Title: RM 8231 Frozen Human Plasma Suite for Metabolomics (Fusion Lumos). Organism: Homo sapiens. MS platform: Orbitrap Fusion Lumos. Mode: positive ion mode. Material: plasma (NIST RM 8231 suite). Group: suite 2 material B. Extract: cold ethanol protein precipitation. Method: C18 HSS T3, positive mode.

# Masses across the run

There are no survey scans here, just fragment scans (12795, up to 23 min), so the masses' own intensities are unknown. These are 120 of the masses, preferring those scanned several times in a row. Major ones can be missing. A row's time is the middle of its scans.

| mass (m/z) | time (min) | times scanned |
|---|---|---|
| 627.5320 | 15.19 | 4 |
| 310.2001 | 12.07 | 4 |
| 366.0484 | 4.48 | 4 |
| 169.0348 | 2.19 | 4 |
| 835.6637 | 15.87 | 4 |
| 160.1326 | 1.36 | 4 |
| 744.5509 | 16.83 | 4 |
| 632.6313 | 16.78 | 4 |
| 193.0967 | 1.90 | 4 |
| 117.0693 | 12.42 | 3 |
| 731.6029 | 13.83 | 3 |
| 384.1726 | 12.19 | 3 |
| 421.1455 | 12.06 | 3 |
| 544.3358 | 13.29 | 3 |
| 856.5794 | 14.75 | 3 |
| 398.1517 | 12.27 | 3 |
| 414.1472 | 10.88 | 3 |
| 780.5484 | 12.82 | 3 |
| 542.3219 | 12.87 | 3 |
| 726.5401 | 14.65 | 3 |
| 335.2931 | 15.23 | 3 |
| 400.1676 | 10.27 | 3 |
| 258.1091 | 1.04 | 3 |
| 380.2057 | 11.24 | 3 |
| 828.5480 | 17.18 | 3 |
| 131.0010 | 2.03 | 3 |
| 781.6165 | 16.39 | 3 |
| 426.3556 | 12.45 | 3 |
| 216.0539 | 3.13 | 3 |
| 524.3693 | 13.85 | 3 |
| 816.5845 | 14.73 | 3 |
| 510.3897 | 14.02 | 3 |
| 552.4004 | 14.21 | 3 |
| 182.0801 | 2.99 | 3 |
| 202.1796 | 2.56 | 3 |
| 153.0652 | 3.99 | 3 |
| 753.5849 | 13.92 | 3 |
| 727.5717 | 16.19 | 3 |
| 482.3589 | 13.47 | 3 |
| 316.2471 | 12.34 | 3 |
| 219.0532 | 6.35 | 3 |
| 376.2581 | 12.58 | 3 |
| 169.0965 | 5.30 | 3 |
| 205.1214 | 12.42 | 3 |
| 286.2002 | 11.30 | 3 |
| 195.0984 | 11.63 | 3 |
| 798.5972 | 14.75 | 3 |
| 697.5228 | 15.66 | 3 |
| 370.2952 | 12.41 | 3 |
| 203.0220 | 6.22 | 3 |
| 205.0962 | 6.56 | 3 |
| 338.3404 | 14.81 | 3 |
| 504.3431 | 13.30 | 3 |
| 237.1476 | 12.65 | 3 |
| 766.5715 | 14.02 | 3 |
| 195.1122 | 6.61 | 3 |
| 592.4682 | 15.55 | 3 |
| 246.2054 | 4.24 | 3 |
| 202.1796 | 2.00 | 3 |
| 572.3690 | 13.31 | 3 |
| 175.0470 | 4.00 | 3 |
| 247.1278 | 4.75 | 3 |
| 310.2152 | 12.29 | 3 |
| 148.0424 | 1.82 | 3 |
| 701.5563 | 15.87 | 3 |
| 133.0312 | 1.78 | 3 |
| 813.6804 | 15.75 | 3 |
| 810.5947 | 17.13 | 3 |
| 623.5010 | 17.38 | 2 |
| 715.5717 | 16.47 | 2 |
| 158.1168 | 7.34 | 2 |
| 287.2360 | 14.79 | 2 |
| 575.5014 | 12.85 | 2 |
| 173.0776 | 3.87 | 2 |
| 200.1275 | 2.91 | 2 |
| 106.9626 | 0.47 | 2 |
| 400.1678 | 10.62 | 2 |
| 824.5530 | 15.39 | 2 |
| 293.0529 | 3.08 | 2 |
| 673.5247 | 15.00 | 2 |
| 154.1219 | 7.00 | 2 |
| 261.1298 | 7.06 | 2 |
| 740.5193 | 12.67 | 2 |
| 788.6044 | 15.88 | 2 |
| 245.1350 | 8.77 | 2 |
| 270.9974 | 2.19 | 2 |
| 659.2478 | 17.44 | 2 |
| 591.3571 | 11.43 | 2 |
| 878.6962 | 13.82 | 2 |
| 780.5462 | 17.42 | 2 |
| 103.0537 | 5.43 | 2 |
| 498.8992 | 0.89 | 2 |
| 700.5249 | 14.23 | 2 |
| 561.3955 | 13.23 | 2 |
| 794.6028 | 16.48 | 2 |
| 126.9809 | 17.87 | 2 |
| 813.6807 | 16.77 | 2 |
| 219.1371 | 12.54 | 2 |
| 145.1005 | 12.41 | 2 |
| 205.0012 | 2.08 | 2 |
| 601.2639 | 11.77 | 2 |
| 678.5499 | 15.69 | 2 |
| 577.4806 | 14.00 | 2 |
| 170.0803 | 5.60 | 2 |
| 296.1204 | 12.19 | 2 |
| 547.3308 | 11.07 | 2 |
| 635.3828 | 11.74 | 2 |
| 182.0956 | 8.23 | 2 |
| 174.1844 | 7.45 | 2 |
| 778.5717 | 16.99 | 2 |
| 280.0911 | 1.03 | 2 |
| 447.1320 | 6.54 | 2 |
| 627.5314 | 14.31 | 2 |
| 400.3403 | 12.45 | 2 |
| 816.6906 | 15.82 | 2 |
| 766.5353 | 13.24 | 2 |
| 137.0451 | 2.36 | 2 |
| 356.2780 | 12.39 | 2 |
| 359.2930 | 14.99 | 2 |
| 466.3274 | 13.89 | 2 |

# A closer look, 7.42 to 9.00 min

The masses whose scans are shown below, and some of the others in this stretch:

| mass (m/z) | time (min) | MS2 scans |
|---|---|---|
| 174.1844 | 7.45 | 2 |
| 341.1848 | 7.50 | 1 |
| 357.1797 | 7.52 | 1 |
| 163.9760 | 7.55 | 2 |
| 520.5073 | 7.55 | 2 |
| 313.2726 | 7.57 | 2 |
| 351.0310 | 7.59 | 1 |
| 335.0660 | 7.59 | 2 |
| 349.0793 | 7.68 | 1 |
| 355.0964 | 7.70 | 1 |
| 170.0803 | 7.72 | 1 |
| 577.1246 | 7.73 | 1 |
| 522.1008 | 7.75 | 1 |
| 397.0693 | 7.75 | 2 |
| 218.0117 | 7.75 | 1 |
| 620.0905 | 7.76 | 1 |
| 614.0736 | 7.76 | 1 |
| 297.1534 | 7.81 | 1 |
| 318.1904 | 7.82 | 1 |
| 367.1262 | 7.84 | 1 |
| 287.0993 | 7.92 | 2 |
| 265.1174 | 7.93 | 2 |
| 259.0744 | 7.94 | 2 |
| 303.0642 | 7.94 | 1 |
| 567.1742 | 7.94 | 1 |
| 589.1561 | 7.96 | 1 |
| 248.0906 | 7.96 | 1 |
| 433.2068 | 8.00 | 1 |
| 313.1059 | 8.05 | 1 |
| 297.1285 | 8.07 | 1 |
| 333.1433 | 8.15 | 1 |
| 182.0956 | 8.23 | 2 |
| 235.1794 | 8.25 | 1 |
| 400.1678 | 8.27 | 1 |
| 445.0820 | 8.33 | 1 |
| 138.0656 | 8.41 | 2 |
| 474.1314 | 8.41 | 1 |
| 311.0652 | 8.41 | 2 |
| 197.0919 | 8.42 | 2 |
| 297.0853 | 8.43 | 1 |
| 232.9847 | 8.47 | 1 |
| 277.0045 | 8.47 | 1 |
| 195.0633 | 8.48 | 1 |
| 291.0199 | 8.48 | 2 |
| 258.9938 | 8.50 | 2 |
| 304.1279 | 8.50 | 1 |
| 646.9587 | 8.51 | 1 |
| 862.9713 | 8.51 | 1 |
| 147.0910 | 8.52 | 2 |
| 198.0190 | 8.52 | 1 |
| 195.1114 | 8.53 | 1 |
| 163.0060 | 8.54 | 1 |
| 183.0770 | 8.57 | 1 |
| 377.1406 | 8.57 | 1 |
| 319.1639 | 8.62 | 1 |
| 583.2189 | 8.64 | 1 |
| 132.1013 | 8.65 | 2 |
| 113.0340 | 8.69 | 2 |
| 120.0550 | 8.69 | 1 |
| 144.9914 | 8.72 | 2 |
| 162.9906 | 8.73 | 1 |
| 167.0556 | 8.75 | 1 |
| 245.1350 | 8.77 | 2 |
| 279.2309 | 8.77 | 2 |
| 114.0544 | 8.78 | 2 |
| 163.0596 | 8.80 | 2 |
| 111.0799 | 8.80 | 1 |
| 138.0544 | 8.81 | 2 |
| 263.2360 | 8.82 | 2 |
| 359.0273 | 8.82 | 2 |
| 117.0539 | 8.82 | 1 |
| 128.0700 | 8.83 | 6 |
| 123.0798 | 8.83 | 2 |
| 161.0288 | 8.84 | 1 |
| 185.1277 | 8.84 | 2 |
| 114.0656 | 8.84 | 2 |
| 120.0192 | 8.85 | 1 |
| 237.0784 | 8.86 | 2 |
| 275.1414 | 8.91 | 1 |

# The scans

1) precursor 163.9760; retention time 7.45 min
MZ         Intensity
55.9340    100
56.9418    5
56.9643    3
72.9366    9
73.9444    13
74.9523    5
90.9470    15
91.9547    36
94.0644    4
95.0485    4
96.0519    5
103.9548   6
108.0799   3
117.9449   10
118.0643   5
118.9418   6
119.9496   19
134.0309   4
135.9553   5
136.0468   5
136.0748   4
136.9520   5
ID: Likely inorganic or metal-containing ion. Estimated probability 0.80.

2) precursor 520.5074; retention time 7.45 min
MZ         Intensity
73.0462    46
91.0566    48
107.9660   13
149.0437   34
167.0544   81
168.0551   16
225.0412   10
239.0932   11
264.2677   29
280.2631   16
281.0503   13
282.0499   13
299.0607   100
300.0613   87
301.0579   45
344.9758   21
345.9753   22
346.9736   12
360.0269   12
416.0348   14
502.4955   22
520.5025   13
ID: Precursor loses H2O to 502.4955. Low-mass fragments fit 149.0437 C5H9O5+.

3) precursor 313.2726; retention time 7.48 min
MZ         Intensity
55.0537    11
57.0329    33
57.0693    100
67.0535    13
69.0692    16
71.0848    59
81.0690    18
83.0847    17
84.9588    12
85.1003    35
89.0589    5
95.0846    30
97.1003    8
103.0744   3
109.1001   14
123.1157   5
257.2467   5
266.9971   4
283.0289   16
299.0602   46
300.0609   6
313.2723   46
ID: A weak lead: MG 16:0, C19H38O4, [M+H-H2O]+. Estimated probability 0.63.
Annotated peaks:
  313.2723: C19H37O3+ (precursor)
  123.1157: C9H15+
  109.1001: C8H13+
  97.1003: C7H13+
  95.0846: C7H11+
  85.1003: C6H13+
  83.0847: C6H11+
  81.0690: C6H9+
  71.0848: C5H11+
  69.0692: C5H9+
  67.0535: C5H7+
  57.0693: C4H9+
  57.0329: C3H5O+
  55.0537: C4H7+

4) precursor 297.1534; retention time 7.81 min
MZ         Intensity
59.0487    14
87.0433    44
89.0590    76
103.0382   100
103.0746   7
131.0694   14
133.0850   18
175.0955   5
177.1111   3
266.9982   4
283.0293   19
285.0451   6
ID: Likely formula C12H24O8 ([M+H]+, ion C12H25O8+). Estimated probability 0.98.
Annotated peaks:
  175.0955: C8H15O4+
  133.0850: C6H13O3+
  131.0694: C6H11O3+
  103.0746: C5H11O2+
  103.0382: C4H7O3+
  89.0590: C4H9O2+
  87.0433: C4H7O2+
  59.0487: C3H7O+

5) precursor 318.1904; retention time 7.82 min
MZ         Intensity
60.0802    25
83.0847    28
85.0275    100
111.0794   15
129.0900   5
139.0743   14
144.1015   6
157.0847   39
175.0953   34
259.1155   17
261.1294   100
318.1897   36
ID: Fragments are those of a acylcarnitine. Mass fits CAR 8:1;O2, C15H27NO6, as [M+H]+. The places of the oxygens and of any double bond are not determined.
Annotated peaks:
  318.1897: C15H28NO6+ (precursor)
  259.1155: C12H19O6+
  175.0953: C8H15O4+
  157.0847: C8H13O3+
  144.1015: C7H14NO2+
  139.0743: C8H11O2+
  129.0900: C7H13O2+
  111.0794: C7H11O+
  85.0275: C4H5O2+
  83.0847: C6H11+
  60.0802: C3H10N+

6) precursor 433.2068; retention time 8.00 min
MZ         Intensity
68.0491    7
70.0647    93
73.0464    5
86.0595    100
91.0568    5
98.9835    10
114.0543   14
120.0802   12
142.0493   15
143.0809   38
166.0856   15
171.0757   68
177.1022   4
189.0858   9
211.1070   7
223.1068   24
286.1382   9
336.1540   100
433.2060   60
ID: Likely formula C21H28N4O6 ([M+H]+, ion C21H29N4O6+). Estimated probability 0.99.
Annotated peaks:
  433.2060: C21H29N4O6+ (precursor)
  286.1382: C12H20N3O5+
  223.1068: C11H15N2O3+
  211.1070: C10H15N2O3+
  189.0858: C7H13N2O4+
  171.0757: C7H11N2O3+
  166.0856: C9H12NO2+
  143.0809: C6H11N2O2+
  142.0493: C6H8NO3+
  120.0802: C8H10N+
  114.0543: C5H8NO2+
  86.0595: C4H8NO+
  70.0647: C4H8N+
  68.0491: C4H6N+
Possible structures for C21H28N4O6 [M+H]+ (probability):
  O=C(CNC(=O)C1CC(O)CN1C(=O)C1CCCN1)NC(Cc1ccccc1)C(=O)O (in silico): 0.21
  something else: 0.79

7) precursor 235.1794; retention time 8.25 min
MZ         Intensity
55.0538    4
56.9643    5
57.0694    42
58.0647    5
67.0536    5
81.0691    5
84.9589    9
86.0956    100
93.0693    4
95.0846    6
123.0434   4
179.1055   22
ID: Likely formula C14H22N2O ([M+H]+, ion C14H23N2O+). Estimated probability 0.91.
Annotated peaks:
  95.0846: C7H11+
  86.0956: C5H12N+
  81.0691: C6H9+
  67.0536: C5H7+
  58.0647: C3H8N+
  57.0694: C4H9+
  55.0538: C4H7+

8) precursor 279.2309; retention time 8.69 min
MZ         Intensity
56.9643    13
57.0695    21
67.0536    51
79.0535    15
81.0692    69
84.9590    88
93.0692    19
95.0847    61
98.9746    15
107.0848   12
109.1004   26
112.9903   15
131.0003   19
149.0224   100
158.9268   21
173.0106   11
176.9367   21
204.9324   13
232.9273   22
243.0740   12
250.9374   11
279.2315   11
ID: Tentative composition C18H31O2+. Much of the strong signal is not assigned to this ion.

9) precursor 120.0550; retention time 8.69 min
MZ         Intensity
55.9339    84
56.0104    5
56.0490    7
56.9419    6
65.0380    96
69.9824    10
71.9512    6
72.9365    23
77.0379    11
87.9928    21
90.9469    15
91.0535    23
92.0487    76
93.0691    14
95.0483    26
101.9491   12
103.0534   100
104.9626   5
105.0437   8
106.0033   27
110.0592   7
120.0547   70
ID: Ion formula C6H6N3+; adduct and structure open.

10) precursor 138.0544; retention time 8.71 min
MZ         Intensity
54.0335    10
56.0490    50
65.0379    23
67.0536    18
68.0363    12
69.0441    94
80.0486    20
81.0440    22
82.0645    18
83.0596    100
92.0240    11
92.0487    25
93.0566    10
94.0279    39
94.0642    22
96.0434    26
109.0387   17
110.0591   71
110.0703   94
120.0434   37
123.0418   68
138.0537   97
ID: Ion formula C7H8NO2+; adduct and structure open.

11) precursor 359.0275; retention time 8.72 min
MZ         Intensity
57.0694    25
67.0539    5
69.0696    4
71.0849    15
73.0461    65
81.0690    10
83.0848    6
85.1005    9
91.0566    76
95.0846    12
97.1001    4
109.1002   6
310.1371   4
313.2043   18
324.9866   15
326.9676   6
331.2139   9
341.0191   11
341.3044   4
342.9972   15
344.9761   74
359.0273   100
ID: Low-mass fragments fit 109.1002 C8H13+, 97.1001 C7H13+, 95.0846 C7H11+, 85.1005 C6H13+, 83.0848 C6H11+, 81.0690 C6H9+, 71.0849 C5H11+, 67.0539 C5H7+, 57.0694 C4H9+.

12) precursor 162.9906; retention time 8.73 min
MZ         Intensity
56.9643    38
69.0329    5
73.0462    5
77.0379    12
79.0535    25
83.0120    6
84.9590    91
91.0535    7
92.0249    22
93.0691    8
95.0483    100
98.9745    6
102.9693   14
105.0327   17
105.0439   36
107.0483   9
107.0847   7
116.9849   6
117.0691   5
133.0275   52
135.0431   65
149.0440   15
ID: Probably not a sample metabolite as such: calcium adduct ion, CaC3H7O5+. Estimated probability 0.51.

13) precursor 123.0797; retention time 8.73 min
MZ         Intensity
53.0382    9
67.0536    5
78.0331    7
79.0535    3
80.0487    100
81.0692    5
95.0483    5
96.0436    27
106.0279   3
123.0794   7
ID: Tentative composition C8H11O+. This ion alone may not settle the call. Much of the strong signal is not assigned to this ion.

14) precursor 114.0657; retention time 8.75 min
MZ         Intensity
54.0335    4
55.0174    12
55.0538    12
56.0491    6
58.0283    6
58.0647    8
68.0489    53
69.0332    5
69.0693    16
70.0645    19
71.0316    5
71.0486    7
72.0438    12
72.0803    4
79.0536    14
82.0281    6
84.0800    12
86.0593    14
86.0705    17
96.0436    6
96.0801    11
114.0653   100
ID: Likely formula C4H7N3O ([M+H]+, ion C4H8N3O+).

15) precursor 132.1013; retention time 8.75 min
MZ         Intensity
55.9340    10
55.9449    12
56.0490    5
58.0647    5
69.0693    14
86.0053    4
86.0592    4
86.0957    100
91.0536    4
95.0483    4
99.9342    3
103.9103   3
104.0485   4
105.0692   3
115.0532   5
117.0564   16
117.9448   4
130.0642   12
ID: Tentatively Isoleucine, CCC(C)C(N)C(=O)O or a related isomer (C6H13NO2, [M+H]+). Estimated probability 0.53. Class: Carboxylic acids and derivatives.
Annotated peaks:
  86.0957: C5H12N+
  69.0693: C5H9+
  58.0647: C3H8N+
  56.0490: C3H6N+

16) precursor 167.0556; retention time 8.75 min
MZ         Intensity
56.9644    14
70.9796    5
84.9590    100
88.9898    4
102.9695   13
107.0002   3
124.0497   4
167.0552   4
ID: Tentative composition C6H7N4O2+. The call may need more than this one scan. Much of the strong signal is not assigned to this ion.

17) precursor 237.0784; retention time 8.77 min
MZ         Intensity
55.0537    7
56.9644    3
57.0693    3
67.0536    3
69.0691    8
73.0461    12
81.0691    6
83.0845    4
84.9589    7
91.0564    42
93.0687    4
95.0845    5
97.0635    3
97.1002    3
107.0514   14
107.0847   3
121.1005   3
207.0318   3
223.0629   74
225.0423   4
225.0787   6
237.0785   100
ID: Likely siloxane background ion. Estimated probability 0.95.

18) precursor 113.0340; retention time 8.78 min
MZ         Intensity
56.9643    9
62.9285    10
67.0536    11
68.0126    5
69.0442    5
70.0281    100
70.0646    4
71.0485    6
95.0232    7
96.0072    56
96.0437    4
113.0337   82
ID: [M+H]+ of C4H4N2O2; best candidate, uncertain: Uracil, O=c1cc[nH]c(=O)[nH]1. Estimated probability 0.61.
Annotated peaks:
  113.0337: C4H5N2O2+ (precursor)
  96.0072: C4H2NO2+
  95.0232: C4H3N2O+
  70.0281: C3H4NO+
  69.0442: C3H5N2+
  68.0126: C3H2NO+
Possible structures for C4H4N2O2 [M+H]+ (probability):
  Uracil, O=c1cc[nH]c(=O)[nH]1: 0.61
  something else: 0.39

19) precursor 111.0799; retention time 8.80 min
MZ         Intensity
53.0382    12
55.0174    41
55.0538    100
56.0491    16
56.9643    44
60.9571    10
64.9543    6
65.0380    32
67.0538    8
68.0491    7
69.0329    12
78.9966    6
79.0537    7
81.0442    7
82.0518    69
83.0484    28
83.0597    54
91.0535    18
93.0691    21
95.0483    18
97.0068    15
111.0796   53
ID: Likely formula C7H10O ([M+H]+, ion C7H11O+). Estimated probability 0.84.
Annotated peaks:
  111.0796: C7H11O+ (precursor)
  95.0483: C6H7O+
  93.0691: C7H9+
  83.0484: C5H7O+
  79.0537: C6H7+
  69.0329: C4H5O+
  67.0538: C5H7+
  65.0380: C5H5+
  55.0538: C4H7+
  55.0174: C3H3O+
  53.0382: C4H5+

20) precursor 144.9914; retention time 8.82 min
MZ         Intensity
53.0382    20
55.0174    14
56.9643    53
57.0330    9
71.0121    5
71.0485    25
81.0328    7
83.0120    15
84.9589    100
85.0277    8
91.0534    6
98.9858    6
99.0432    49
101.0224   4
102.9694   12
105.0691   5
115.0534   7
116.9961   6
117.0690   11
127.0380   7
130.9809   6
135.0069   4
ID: Low-mass fragments fit 83.0120 C4H3O2+.

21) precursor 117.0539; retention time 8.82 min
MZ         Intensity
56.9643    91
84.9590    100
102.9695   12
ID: Tentative composition C5H9O3+. The call may need more than this one scan. Much of the strong signal is not assigned to this ion.

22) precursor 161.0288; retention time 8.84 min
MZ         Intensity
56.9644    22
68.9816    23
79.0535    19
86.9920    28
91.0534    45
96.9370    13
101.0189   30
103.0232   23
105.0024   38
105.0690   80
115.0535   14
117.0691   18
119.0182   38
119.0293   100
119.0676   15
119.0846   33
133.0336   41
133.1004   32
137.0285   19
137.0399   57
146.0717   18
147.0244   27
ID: Precursor loses CO to 133.0336, C2H2O to 119.0182. Low-mass fragments fit 115.0535 C9H7+.

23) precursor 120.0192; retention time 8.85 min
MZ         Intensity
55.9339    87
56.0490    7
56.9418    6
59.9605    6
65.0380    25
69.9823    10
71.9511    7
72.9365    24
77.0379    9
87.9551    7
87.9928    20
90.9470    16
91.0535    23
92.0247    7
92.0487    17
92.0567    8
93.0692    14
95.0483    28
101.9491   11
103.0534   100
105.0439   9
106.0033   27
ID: Precursor loses CH4O to 87.9928. Low-mass fragments fit 65.0380 C5H5+, 56.0490 C3H6N+.

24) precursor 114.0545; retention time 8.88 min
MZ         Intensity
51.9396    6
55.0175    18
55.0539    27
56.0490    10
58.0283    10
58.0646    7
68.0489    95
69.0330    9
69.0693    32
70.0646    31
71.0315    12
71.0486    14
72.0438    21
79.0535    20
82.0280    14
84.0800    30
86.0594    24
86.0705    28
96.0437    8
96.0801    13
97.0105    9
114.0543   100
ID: Likely formula C5H7NO2 ([M+H]+, ion C5H8NO2+). Estimated probability 0.87.
Annotated peaks:
  114.0543: C5H8NO2+ (precursor)
  96.0437: C5H6NO+
  86.0594: C4H8NO+
  82.0280: C4H4NO+
  72.0438: C3H6NO+
  71.0486: C4H7O+
  70.0646: C4H8N+
  69.0330: C4H5O+
  68.0489: C4H6N+
  58.0646: C3H8N+
  58.0283: C2H4NO+
  56.0490: C3H6N+
  55.0539: C4H7+
  55.0175: C3H3O+

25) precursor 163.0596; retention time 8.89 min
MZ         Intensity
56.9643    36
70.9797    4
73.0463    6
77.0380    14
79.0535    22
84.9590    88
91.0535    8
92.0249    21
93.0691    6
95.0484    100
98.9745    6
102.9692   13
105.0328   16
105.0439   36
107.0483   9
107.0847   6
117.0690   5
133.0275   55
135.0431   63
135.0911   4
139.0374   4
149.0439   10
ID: Tentative composition C6H11O5+. Much of the strong signal is not assigned to this ion.

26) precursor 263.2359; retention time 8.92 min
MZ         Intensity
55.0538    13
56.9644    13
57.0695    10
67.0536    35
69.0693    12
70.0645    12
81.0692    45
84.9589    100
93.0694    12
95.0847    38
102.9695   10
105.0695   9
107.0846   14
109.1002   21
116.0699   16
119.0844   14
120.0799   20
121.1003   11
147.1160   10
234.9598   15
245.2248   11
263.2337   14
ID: Precursor loses H2O to 245.2248. Low-mass fragments fit 147.1160 C11H15+, 121.1003 C9H13+, 119.0844 C9H11+, 109.1002 C8H13+, 107.0846 C8H11+, 105.0695 C8H9+, 95.0847 C7H11+, 93.0694 C7H9+, 81.0692 C6H9+, 69.0693 C5H9+, 67.0536 C5H7+, 57.0695 C4H9+, 55.0538 C4H7+.

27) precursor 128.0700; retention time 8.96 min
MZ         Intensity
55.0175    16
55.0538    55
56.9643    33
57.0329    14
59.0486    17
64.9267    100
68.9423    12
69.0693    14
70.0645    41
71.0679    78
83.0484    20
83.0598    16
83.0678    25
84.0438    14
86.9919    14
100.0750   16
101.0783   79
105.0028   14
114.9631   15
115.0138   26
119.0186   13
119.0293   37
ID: Precursor loses CO to 100.0750, CH3NO to 83.0484. Low-mass fragments fit 100.0750 C5H10NO+, 84.0438 C4H6NO+, 83.0598 C4H7N2+, 83.0484 C5H7O+, 70.0645 C4H8N+, 69.0693 C5H9+, 59.0486 C3H7O+, 57.0329 C3H5O+, 55.0538 C4H7+, 55.0175 C3H3O+.

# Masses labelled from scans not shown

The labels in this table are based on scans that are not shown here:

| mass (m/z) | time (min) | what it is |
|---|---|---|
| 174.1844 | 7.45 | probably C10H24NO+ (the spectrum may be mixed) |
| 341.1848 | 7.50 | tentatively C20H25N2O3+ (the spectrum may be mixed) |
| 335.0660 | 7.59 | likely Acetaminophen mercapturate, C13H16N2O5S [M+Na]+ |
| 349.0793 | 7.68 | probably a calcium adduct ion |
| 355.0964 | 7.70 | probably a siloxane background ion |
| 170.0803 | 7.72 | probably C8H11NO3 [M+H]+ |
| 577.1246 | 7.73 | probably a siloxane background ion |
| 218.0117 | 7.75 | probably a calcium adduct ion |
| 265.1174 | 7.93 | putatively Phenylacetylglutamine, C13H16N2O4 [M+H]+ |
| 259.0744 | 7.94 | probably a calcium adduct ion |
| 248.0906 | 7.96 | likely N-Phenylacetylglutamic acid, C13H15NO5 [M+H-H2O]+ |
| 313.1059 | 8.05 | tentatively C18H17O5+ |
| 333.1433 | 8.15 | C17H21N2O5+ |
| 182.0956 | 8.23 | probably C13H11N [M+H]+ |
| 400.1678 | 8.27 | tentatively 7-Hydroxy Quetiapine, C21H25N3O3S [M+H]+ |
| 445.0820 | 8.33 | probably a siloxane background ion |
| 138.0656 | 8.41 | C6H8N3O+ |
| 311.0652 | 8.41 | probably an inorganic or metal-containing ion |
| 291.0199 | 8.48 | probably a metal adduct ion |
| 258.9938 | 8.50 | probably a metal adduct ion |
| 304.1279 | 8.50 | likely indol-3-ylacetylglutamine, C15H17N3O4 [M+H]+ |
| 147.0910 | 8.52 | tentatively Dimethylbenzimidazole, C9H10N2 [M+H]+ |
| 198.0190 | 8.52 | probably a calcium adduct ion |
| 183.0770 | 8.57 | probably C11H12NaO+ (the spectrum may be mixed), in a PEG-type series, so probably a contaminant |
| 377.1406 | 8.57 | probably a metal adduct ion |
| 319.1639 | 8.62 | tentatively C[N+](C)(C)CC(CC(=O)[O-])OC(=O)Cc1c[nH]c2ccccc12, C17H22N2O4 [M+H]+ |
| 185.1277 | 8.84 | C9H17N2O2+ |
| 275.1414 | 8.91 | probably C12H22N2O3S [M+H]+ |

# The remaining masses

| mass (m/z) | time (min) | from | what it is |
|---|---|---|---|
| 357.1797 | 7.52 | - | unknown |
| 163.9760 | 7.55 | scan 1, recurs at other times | probably an inorganic or metal-containing ion (perhaps background, or a peak's tail) |
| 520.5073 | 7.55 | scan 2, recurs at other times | unknown (perhaps background, or a peak's tail) |
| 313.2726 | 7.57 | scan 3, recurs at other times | tentatively MG 16:0, C19H38O4 [M+H-H2O]+ (perhaps background, or a peak's tail) |
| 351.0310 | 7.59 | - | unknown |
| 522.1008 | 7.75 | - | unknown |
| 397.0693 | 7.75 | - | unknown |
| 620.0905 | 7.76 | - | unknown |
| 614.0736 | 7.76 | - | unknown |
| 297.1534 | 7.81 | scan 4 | probably C12H24O8 [M+H]+ |
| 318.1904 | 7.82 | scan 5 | CAR 8:1;O2, C15H27NO6 [M+H]+ |
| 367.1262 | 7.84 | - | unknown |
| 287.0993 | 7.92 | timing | probably [M+Na]+ of the molecule that gives 265.1174 (putatively Phenylacetylglutamine) |
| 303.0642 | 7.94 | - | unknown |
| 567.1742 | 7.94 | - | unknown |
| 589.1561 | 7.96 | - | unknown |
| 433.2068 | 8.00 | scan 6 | probably C21H28N4O6 [M+H]+ |
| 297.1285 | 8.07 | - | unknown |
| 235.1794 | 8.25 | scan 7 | probably C14H22N2O [M+H]+ |
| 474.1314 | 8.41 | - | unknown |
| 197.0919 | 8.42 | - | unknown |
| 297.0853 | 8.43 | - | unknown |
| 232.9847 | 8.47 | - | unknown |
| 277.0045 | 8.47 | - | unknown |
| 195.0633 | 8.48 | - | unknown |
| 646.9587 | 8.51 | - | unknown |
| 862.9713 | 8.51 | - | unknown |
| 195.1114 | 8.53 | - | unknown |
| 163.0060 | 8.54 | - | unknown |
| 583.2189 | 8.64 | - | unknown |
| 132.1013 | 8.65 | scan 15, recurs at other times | tentatively Isoleucine or an isomer, C6H13NO2 [M+H]+ (perhaps background, or a peak's tail) |
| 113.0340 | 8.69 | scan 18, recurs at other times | tentatively Uracil, C4H4N2O2 [M+H]+ (perhaps background, or a peak's tail) |
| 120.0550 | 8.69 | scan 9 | probably C6H6N3+ |
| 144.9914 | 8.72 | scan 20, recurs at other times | unknown (perhaps background, or a peak's tail) |
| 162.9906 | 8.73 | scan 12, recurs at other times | probably a calcium adduct ion (perhaps background, or a peak's tail) |
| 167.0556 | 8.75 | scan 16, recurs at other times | tentatively C6H7N4O2+ (the spectrum may be mixed) (perhaps background, or a peak's tail) |
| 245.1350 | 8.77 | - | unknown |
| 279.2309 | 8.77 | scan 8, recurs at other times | tentatively C18H31O2+ (the spectrum may be mixed) (perhaps background, or a peak's tail) |
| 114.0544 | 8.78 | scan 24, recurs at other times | probably C5H7NO2 [M+H]+ (perhaps background, or a peak's tail) |
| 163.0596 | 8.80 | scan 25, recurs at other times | tentatively C6H11O5+ (the spectrum may be mixed) (perhaps background, or a peak's tail) |
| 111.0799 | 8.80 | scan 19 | probably C7H10O [M+H]+ |
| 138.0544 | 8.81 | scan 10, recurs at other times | probably C7H8NO2+ (perhaps background, or a peak's tail) |
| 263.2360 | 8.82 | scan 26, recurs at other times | unknown (perhaps background, or a peak's tail) |
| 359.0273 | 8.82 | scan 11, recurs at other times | unknown (perhaps background, or a peak's tail) |
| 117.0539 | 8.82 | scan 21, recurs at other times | tentatively C5H9O3+ (the spectrum may be mixed) (perhaps background, or a peak's tail) |
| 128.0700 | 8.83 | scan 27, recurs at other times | unknown (perhaps background, or a peak's tail) |
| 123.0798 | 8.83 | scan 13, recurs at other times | tentatively C8H11O+ (the spectrum may be mixed) (perhaps background, or a peak's tail) |
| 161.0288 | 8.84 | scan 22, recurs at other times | unknown (perhaps background, or a peak's tail) |
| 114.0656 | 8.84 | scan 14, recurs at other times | probably C4H7N3O [M+H]+ (perhaps background, or a peak's tail) |
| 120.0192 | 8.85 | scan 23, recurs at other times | unknown (perhaps background, or a peak's tail) |
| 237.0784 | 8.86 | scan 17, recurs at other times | probably a siloxane background ion (perhaps background, or a peak's tail) |

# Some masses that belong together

- At 7.93 min, 2 masses probably come from one molecule, putatively Phenylacetylglutamine (C13H16N2O4): 265.1174 [M+H]+ and 287.0993 [M+Na]+.